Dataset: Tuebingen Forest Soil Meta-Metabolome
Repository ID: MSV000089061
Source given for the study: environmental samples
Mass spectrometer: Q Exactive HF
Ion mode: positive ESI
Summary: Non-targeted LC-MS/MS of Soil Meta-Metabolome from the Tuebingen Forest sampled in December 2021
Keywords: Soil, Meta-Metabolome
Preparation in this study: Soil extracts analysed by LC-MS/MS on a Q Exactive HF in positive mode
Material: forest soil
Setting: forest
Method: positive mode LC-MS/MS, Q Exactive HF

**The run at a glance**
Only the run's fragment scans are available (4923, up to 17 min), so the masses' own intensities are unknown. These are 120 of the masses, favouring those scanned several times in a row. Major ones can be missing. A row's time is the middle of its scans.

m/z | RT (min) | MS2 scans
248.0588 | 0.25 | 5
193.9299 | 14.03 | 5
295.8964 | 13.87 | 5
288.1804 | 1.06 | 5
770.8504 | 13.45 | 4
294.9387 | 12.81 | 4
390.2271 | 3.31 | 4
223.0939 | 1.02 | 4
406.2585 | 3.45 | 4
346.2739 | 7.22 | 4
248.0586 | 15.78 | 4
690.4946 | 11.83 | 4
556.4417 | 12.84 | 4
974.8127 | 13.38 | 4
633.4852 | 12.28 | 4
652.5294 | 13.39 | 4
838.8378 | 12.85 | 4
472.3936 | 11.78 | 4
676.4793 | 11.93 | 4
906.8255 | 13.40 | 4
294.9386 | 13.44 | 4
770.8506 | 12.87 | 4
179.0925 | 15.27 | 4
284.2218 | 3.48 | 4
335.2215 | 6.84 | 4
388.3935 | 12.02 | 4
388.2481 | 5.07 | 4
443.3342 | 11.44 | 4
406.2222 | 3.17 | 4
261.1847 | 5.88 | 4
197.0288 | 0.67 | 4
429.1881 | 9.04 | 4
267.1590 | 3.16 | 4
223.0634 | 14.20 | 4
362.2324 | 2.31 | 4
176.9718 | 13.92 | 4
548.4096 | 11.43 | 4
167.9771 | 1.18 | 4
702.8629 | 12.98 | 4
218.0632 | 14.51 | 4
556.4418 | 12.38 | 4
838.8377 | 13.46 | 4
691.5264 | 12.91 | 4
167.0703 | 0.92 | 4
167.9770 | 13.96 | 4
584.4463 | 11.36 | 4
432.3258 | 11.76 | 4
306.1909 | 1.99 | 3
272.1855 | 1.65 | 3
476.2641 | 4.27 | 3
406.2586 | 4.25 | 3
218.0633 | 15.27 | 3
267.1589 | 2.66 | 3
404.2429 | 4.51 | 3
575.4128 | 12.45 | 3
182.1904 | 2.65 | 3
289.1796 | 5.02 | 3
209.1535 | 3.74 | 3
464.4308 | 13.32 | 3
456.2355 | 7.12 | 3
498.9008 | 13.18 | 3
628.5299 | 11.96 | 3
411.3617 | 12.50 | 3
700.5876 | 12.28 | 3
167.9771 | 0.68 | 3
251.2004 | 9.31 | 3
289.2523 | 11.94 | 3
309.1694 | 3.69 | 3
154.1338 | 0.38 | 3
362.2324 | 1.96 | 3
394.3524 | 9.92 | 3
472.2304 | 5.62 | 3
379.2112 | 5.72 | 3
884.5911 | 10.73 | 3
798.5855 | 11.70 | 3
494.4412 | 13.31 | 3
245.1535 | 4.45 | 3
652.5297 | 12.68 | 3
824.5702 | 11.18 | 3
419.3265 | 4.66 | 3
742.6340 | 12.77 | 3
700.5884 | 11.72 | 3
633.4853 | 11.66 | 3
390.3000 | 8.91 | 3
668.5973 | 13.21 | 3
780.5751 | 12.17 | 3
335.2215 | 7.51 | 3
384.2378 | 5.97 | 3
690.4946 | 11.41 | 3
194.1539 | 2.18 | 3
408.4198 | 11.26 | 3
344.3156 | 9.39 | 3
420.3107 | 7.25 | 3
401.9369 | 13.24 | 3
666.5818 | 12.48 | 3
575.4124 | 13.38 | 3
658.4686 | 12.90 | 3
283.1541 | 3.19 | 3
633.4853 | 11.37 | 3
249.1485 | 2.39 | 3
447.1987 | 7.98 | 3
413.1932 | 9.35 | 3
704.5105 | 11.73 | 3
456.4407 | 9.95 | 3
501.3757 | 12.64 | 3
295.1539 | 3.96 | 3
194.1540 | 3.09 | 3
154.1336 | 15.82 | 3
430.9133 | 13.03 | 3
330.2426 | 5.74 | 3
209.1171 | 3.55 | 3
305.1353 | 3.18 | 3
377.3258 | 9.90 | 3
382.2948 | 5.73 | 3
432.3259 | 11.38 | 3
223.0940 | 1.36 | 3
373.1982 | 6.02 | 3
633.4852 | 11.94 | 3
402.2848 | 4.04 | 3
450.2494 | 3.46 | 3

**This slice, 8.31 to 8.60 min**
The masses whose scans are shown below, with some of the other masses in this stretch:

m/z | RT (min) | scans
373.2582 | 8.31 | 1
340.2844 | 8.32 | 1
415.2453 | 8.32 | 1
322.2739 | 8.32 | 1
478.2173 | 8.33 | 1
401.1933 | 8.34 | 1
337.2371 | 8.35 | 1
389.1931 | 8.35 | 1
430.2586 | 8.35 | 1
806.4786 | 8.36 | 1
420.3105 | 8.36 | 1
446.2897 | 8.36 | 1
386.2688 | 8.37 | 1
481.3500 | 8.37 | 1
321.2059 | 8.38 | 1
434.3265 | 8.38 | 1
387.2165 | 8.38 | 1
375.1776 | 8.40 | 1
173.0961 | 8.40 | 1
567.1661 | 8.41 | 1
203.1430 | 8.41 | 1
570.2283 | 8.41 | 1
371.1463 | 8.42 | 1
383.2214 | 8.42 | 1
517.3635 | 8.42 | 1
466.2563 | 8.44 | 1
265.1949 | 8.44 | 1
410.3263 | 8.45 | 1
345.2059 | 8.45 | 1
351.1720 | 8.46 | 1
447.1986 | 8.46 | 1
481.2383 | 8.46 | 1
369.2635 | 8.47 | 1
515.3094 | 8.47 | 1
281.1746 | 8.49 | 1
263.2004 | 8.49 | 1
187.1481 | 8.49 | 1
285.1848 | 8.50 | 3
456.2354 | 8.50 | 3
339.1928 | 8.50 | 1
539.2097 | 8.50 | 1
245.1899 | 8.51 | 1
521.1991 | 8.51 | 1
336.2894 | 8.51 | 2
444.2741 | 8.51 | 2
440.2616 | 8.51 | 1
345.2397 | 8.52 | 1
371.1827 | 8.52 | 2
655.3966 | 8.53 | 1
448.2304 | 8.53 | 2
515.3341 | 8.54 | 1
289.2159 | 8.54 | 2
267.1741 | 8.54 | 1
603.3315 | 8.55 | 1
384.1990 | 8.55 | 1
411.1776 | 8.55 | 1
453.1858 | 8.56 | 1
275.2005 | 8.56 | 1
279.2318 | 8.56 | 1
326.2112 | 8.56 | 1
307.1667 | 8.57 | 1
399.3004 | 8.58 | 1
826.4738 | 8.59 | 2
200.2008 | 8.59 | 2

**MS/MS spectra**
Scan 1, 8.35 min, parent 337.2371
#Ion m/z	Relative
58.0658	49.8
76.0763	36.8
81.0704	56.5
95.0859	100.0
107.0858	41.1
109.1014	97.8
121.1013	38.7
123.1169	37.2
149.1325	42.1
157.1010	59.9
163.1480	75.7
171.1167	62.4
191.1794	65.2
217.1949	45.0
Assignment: C20H33O4+; most likely C20H32O4 as [M+H]+. No structure assigned.
Peak assignments: 81.0704 C6H9+; 95.0859 C7H11+; 107.0858 C8H11+; 109.1014 C8H13+; 149.1325 C11H17+; 163.1480 C12H19+; 191.1794 C14H23+; 217.1949 C16H25+

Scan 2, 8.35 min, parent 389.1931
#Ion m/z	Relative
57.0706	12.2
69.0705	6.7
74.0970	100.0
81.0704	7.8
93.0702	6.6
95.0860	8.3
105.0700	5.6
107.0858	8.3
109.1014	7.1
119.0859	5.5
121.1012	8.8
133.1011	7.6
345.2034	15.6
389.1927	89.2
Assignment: C20H30NaO6+; most likely C20H30O6 as [M+Na]+. No structure assigned.

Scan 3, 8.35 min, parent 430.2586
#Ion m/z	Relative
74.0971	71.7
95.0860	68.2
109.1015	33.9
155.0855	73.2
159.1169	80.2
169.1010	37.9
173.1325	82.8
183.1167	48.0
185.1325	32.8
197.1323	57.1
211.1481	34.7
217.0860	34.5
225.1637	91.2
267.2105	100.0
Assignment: Tentative composition C25H36NO5+.
Peak assignments: 74.0971 C4H12N+; 95.0860 C7H11+; 109.1015 C8H13+; 155.0855 C12H11+; 169.1010 C13H13+; 183.1167 C14H15+; 185.1325 C14H17+; 197.1323 C15H17+; 211.1481 C16H19+; 217.0860 C13H13O3+; 225.1637 C17H21+; 267.2105 C20H27+

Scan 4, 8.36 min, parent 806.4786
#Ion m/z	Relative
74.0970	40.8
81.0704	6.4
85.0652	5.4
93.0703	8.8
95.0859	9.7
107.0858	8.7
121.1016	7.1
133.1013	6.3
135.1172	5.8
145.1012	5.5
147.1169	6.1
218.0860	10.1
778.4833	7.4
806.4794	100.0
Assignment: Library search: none. No formula scored well. Low-mass fragments fit 107.0858 C8H11+, 95.0859 C7H11+, 93.0703 C7H9+, 85.0652 C5H9O+, 81.0704 C6H9+, 74.0970 C4H12N+.

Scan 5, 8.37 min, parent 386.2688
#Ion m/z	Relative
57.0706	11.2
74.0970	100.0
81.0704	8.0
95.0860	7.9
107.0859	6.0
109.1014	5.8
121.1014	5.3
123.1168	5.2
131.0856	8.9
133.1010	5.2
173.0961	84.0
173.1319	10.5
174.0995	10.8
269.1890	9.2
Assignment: Tentative composition C24H36NO3+.
Peak assignments: 57.0706 C4H9+; 74.0970 C4H12N+; 81.0704 C6H9+; 95.0860 C7H11+; 107.0859 C8H11+; 109.1014 C8H13+; 173.0961 C12H13O+

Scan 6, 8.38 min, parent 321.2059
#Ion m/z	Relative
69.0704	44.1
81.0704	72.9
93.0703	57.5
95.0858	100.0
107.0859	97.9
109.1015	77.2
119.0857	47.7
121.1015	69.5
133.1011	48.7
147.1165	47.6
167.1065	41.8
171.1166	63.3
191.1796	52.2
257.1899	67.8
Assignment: C19H29O4+; most likely C19H28O4 as [M+H]+. No structure assigned.
Candidates for C19H28O4 [M+H]+, with the chance of each: CC1(C(=O)O)CCCC2(C)C3CCC4(O)CC3(CCC12)CC4=O 0.09; 3-HYDROXY-4-(SUCCIN-2-YL)-CARYOLANE delta-LACTONE, CC12CCC3C(CC3(C)C)C3(C1)OC(=O)CC(C(=O)O)C3CC2 0.03; CC1(C(=O)O)CCCC2(C)C3CCC4CC3(CCC12)CC(=O)O4 0.03; something else 0.85
Peak assignments: 69.0704 C5H9+; 81.0704 C6H9+; 93.0703 C7H9+; 95.0858 C7H11+; 107.0859 C8H11+; 109.1015 C8H13+; 119.0857 C9H11+; 167.1065 C10H15O2+; 191.1796 C14H23+; 257.1899 C18H25O+

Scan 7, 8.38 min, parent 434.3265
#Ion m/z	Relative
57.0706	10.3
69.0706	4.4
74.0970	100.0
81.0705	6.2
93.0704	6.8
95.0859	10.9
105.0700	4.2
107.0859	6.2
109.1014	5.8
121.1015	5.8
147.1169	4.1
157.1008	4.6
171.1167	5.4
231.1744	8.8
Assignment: Ion formula C26H44NO4+; adduct and structure open.
Peak assignments: 57.0706 C4H9+; 69.0706 C5H9+; 81.0705 C6H9+; 93.0704 C7H9+; 95.0859 C7H11+; 105.0700 C8H9+; 107.0859 C8H11+; 109.1014 C8H13+; 231.1744 C16H23O+

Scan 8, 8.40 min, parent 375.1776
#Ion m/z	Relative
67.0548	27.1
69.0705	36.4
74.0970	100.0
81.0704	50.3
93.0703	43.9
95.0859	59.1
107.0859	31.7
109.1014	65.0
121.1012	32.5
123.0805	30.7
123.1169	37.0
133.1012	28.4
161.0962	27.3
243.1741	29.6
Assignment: Tentative composition C19H28NaO6+. Another ion of the same compound would help confirm this.
Peak assignments: 67.0548 C5H7+; 69.0705 C5H9+; 81.0704 C6H9+; 93.0703 C7H9+; 95.0859 C7H11+; 107.0859 C8H11+; 109.1014 C8H13+; 123.0805 C8H11O+; 161.0962 C11H13O+; 243.1741 C17H23O+

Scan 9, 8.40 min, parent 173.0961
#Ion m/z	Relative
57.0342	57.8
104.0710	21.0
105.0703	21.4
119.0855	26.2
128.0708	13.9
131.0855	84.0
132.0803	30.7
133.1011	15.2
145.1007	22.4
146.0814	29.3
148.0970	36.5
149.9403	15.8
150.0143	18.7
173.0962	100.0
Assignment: Ion formula C12H13O+; adduct and structure open.
Peak assignments: 57.0342 C3H5O+; 105.0703 C8H9+; 119.0855 C9H11+; 173.0962 C12H13O+ precursor

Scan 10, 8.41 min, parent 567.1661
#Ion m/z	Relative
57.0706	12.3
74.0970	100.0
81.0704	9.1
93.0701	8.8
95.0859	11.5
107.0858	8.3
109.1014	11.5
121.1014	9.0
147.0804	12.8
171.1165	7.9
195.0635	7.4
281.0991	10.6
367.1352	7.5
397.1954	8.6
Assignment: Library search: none. No formula scored well. Low-mass fragments fit 109.1014 C8H13+, 107.0858 C8H11+, 95.0859 C7H11+, 93.0701 C7H9+, 81.0704 C6H9+, 74.0970 C4H12N+.

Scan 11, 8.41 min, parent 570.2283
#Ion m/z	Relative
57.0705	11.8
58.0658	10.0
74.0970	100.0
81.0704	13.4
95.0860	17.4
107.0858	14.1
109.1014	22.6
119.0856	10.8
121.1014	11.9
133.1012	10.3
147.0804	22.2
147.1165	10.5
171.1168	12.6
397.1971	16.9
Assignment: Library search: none. Tentative formulas, best first: C25H36N3O12+ 0.26. Low-mass fragments fit 119.0856 C9H11+, 109.1014 C8H13+, 107.0858 C8H11+, 95.0860 C7H11+, 81.0704 C6H9+, 74.0970 C4H12N+.

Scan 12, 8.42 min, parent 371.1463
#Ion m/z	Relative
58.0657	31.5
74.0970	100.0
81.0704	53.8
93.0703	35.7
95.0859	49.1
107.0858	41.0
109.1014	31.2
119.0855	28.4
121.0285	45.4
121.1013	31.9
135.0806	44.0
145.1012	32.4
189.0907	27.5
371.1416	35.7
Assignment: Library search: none. No formula scored well. Low-mass fragments fit 135.0806 C9H11O+, 119.0855 C9H11+, 109.1014 C8H13+, 107.0858 C8H11+, 95.0859 C7H11+, 93.0703 C7H9+, 81.0704 C6H9+, 74.0970 C4H12N+.

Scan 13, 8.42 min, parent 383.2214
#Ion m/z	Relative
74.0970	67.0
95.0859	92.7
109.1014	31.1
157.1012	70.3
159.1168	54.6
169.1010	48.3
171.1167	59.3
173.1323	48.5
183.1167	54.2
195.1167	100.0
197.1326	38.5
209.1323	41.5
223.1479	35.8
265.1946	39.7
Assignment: Ion formula C24H31O4+; adduct and structure open. Class: Prenol lipids.
Peak assignments: 95.0859 C7H11+; 109.1014 C8H13+; 169.1010 C13H13+; 183.1167 C14H15+; 195.1167 C15H15+; 197.1326 C15H17+; 209.1323 C16H17+; 223.1479 C17H19+; 265.1946 C20H25+

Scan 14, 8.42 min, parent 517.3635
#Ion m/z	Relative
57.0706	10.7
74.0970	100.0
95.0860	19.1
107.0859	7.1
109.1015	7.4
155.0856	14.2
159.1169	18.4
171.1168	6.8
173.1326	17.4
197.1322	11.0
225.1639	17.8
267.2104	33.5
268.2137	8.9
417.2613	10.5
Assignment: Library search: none. Tentative formulas, best first: C30H49N2O5+ 0.78. Assuming C30H49N2O5+: assigned ions: 267.2104 C20H27+, 225.1639 C17H21+, 197.1322 C15H17+, 155.0856 C12H11+, 109.1015 C8H13+, 107.0859 C8H11+, 95.0860 C7H11+, 74.0970 C4H12N+, 57.0706 C4H9+.

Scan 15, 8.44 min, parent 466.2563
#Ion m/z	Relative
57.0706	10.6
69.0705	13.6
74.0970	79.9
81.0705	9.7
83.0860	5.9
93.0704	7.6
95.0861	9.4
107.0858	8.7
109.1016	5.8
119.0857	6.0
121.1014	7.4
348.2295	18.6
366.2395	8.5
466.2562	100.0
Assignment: Tentative composition C26H37NNaO5+. Another ion of the same compound would help confirm this.
Peak assignments: 57.0706 C4H9+; 69.0705 C5H9+; 74.0970 C4H12N+; 81.0705 C6H9+; 83.0860 C6H11+; 93.0704 C7H9+; 95.0861 C7H11+; 107.0858 C8H11+; 109.1016 C8H13+; 119.0857 C9H11+; 348.2295 C22H31NNaO+; 466.2562 C26H37NNaO5+ precursor

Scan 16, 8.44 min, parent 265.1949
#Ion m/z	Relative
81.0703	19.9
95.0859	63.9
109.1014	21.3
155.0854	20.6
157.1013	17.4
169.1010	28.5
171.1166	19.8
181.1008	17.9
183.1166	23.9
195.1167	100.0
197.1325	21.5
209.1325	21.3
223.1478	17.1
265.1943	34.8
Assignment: Ion formula C20H25+; adduct and structure open.
Candidates for C20H28O2 [M+H-2H2O]+, with the chance of each: C=C(C)c1ccc2c(c1)C(O)CC1C(C)(CO)CCCC21C 0.13; something else 0.87
Peak assignments: 81.0703 C6H9+; 95.0859 C7H11+; 109.1014 C8H13+; 155.0854 C12H11+; 169.1010 C13H13+; 181.1008 C14H13+; 183.1166 C14H15+; 195.1167 C15H15+; 197.1325 C15H17+; 209.1325 C16H17+; 223.1478 C17H19+; 265.1943 C20H25+ precursor

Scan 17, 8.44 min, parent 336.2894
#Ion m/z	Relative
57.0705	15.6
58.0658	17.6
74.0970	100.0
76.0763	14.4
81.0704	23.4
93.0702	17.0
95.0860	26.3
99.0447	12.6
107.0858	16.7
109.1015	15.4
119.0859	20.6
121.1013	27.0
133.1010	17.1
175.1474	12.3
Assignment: Ion formula C21H38NO2+; adduct and structure open.
Peak assignments: 57.0705 C4H9+; 81.0704 C6H9+; 93.0702 C7H9+; 95.0860 C7H11+; 99.0447 C5H7O2+; 107.0858 C8H11+; 109.1015 C8H13+; 119.0859 C9H11+; 175.1474 C13H19+

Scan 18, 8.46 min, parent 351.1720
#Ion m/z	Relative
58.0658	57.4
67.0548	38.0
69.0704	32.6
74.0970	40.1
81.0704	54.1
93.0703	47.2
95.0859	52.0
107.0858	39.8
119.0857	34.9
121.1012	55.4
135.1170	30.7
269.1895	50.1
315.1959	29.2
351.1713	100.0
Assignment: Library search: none. No formula scored well. Neutral losses: HCl to 315.1959. Low-mass fragments fit 119.0857 C9H11+, 107.0858 C8H11+, 95.0859 C7H11+, 93.0703 C7H9+, 81.0704 C6H9+, 74.0970 C4H12N+, 69.0704 C5H9+.

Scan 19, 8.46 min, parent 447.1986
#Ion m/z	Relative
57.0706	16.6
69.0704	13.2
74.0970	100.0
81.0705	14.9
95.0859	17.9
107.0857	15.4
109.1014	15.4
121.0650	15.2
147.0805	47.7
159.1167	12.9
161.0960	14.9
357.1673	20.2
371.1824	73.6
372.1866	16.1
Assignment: Tentative composition C22H32NaO8+.
Peak assignments: 57.0706 C4H9+; 69.0704 C5H9+; 81.0705 C6H9+; 95.0859 C7H11+; 107.0857 C8H11+; 109.1014 C8H13+; 121.0650 C8H9O+; 161.0960 C11H13O+; 357.1673 C19H26NaO5+; 371.1824 C20H28NaO5+

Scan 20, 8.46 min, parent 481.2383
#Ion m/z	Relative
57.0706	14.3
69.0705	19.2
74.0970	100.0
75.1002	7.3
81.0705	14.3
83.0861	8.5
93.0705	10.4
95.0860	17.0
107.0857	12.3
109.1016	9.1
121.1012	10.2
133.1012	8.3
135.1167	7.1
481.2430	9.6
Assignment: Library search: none. No formula scored well. Low-mass fragments fit 109.1016 C8H13+, 107.0857 C8H11+, 95.0860 C7H11+, 83.0861 C6H11+.

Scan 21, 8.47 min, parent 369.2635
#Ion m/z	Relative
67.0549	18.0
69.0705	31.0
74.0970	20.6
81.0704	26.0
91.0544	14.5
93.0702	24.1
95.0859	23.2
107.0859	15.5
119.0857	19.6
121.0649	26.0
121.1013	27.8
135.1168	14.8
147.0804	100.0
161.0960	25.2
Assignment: C21H37O5+; most likely C21H36O5 as [M+H]+. No structure assigned.
Candidates for C21H36O5 [M+H]+, with the chance of each: Carboprost, CCCCCC(C)(O)C=CC1C(O)CC(O)C1CC=CCCCC(=O)O 0.14; something else 0.86
Peak assignments: 67.0549 C5H7+; 69.0705 C5H9+; 81.0704 C6H9+; 91.0544 C7H7+; 93.0702 C7H9+; 95.0859 C7H11+; 107.0859 C8H11+; 119.0857 C9H11+; 121.0649 C8H9O+; 161.0960 C11H13O+

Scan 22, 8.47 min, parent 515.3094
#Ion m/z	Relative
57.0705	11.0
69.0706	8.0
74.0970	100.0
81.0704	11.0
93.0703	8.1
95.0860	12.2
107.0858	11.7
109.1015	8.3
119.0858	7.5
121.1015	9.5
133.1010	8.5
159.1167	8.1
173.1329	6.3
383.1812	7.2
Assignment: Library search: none. No formula scored well. Low-mass fragments fit 119.0858 C9H11+, 109.1015 C8H13+, 107.0858 C8H11+, 95.0860 C7H11+, 93.0703 C7H9+, 81.0704 C6H9+, 74.0970 C4H12N+.

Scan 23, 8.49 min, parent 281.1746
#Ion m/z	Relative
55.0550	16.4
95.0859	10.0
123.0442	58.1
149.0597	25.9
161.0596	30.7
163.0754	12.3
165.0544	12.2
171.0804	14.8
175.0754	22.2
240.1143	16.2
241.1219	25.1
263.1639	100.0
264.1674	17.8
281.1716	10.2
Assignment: C16H25O4+; most likely C16H24O4 as [M+H]+. No structure assigned. Class: Benzene and substituted derivatives.
Candidates for C16H24O4 [M+H]+, with the chance of each: 2,4-dihydroxy-6-nonylbenzoic acid, CCCCCCCCCc1cc(O)cc(O)c1C(=O)O (in silico) 0.15; 2,3-dihydroxy-6-nonylbenzoic acid, CCCCCCCCCc1ccc(O)c(O)c1C(=O)O 0.04; Cytosporone U, CCCCCCCCc1c(O)cc(O)cc1CC(=O)O 0.03; something else 0.78
Peak assignments: 55.0550 C4H7+; 95.0859 C7H11+; 123.0442 C7H7O2+; 149.0597 C9H9O2+; 163.0754 C10H11O2+; 165.0544 C9H9O3+; 263.1639 C16H23O3+

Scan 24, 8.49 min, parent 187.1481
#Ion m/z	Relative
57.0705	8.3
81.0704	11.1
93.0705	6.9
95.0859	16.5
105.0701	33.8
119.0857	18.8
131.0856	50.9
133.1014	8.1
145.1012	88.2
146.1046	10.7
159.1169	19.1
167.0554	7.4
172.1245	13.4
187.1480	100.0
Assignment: Ion formula C14H19+; adduct and structure open.
Peak assignments: 57.0705 C4H9+; 81.0704 C6H9+; 93.0705 C7H9+; 95.0859 C7H11+; 105.0701 C8H9+; 119.0857 C9H11+; 172.1245 C13H16+•; 187.1480 C14H19+ precursor

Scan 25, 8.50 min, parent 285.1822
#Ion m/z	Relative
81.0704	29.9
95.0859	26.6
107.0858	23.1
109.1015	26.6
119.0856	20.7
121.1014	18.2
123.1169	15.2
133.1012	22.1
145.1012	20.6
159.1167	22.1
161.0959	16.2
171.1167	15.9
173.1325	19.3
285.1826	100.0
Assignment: C17H26NaO2+; most likely C17H26O2 as [M+Na]+. No structure assigned. Another ion of the same compound would help confirm this.
Peak assignments: 81.0704 C6H9+; 95.0859 C7H11+; 107.0858 C8H11+; 109.1015 C8H13+; 119.0856 C9H11+; 161.0959 C11H13O+; 285.1826 C17H26NaO2+ precursor

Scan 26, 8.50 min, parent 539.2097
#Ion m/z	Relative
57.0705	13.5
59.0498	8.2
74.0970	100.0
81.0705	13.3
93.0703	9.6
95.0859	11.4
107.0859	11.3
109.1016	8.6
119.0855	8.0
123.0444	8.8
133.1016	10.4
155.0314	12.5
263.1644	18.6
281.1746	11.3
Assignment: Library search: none. No formula scored well. Low-mass fragments fit 123.0444 C7H7O2+, 119.0855 C9H11+, 109.1016 C8H13+, 107.0859 C8H11+, 95.0859 C7H11+, 93.0703 C7H9+, 81.0705 C6H9+, 74.0970 C4H12N+.

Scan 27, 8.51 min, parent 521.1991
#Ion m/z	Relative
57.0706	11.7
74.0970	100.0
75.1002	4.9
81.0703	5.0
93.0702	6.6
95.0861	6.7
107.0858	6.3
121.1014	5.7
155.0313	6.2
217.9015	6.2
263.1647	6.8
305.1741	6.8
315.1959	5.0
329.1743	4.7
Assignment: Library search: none. No formula scored well. Low-mass fragments fit 107.0858 C8H11+, 95.0861 C7H11+, 93.0702 C7H9+, 74.0970 C4H12N+.

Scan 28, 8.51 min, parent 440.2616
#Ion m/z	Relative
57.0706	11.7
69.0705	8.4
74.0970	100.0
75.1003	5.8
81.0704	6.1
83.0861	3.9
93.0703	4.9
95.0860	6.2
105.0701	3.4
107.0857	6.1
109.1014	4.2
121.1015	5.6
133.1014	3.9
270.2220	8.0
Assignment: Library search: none. Tentative formulas, best first: C27H38NO2S+ 0.15; C21H39NNaO7+ 0.09. Low-mass fragments fit 107.0857 C8H11+, 95.0860 C7H11+, 81.0704 C6H9+, 74.0970 C4H12N+.

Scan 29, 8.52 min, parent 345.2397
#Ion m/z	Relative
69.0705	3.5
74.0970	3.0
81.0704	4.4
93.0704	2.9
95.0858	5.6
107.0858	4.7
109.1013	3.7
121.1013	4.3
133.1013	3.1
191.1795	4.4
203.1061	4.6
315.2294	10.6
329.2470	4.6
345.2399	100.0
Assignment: C20H34NaO3+; most likely C20H34O3 as [M+Na]+. No structure assigned. This scan alone may not settle the call.
Peak assignments: 69.0705 C5H9+; 81.0704 C6H9+; 93.0704 C7H9+; 95.0858 C7H11+; 107.0858 C8H11+; 109.1013 C8H13+; 191.1795 C14H23+; 315.2294 C19H32NaO2+; 345.2399 C20H34NaO3+ precursor

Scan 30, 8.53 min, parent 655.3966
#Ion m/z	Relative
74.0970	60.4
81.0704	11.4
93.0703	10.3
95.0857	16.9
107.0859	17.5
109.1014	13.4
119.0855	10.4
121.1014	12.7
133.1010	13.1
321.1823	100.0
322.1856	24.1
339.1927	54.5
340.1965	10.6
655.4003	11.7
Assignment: Ion formula C40H56NaO6+; adduct and structure open. Another ion of the same compound would help confirm this.
Peak assignments: 81.0704 C6H9+; 93.0703 C7H9+; 95.0857 C7H11+; 107.0859 C8H11+; 109.1014 C8H13+; 119.0855 C9H11+; 321.1823 C20H26NaO2+; 339.1927 C20H28NaO3+; 655.4003 C40H56NaO6+ precursor

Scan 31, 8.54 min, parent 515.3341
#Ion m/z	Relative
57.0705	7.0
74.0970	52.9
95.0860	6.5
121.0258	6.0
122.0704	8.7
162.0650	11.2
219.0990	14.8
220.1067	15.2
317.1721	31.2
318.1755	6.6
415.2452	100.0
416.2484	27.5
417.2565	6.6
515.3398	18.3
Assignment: Tentative composition C29H48NaO6+. Another ion of the same compound would help confirm this.
Peak assignments: 57.0705 C4H9+; 95.0860 C7H11+; 121.0258 C5H6NaO2+; 219.0990 C11H16NaO3+; 317.1721 C17H26NaO4+; 415.2452 C23H36NaO5+; 515.3398 C29H48NaO6+ precursor

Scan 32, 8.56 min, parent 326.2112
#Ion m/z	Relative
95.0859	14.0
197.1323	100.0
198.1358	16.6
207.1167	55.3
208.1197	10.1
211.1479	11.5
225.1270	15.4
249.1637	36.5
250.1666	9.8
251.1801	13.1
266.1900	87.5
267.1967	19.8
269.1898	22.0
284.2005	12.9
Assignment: C21H28NO2+; most likely C21H27NO2 as [M+H]+. No structure assigned.
Peak assignments: 95.0859 C7H11+; 197.1323 C15H17+; 207.1167 C16H15+; 211.1479 C16H19+; 225.1270 C16H17O+; 249.1637 C19H21+; 251.1801 C19H23+; 266.1900 C19H24N+; 269.1898 C19H25O+; 284.2005 C19H26NO+

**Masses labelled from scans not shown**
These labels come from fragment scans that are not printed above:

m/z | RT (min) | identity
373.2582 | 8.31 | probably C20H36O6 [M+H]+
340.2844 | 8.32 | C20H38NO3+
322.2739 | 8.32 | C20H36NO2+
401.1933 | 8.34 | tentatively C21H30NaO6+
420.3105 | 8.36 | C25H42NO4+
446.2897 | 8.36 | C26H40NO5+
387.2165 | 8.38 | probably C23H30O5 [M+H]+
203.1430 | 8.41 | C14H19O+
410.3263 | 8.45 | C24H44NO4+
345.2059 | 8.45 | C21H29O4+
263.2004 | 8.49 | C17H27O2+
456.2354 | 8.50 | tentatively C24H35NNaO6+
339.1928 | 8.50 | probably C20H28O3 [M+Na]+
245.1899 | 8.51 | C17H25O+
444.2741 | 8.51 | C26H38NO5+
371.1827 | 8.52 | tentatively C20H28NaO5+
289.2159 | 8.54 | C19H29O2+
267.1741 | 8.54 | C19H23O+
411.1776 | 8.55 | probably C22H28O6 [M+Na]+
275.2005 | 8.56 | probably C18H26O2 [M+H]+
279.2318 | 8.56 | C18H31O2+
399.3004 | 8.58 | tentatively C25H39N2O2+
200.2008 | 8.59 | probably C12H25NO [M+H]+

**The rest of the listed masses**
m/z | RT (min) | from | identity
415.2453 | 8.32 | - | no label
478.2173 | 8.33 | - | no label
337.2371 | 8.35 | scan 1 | probably C20H32O4 [M+H]+
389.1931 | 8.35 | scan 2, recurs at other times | probably C20H30O6 [M+Na]+ (perhaps background, or a peak's tail)
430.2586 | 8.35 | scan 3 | tentatively C25H36NO5+
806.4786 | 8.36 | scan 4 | no label
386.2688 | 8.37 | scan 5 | tentatively C24H36NO3+
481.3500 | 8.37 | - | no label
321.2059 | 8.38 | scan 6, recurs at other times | probably C19H28O4 [M+H]+ (perhaps background, or a peak's tail)
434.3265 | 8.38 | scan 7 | C26H44NO4+
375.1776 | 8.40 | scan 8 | tentatively C19H28NaO6+
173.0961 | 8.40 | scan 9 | C12H13O+
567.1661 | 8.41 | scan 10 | no label
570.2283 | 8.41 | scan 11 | no label
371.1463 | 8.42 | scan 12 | no label
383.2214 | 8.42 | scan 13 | C24H31O4+
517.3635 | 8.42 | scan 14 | no label
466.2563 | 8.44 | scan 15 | tentatively C26H37NNaO5+
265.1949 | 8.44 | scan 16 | C20H25+
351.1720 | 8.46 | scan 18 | no label
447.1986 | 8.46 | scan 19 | tentatively C22H32NaO8+
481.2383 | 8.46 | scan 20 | no label
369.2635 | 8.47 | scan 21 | probably C21H36O5 [M+H]+
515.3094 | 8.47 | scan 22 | no label
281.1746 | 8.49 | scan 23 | probably C16H24O4 [M+H]+
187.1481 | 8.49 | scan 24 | C14H19+
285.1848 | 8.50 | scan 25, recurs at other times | probably C17H26O2 [M+Na]+ (perhaps background, or a peak's tail)
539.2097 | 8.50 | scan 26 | no label
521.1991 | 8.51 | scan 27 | no label
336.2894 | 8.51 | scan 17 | C21H38NO2+
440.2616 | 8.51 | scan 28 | no label
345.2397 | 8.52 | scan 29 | probably C20H34O3 [M+Na]+
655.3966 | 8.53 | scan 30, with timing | probably [2M+Na]+ of the molecule that gives 339.1928 (C20H28O3)
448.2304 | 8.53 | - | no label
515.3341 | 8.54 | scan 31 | tentatively C29H48NaO6+
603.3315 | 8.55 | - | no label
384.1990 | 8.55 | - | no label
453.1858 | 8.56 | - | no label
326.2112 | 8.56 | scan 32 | probably C21H27NO2 [M+H]+
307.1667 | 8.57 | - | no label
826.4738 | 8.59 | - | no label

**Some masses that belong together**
- At 8.50 min, 2 masses probably come from one molecule, C20H28O3: 339.1928 [M+Na]+ and 655.3966 [2M+Na]+.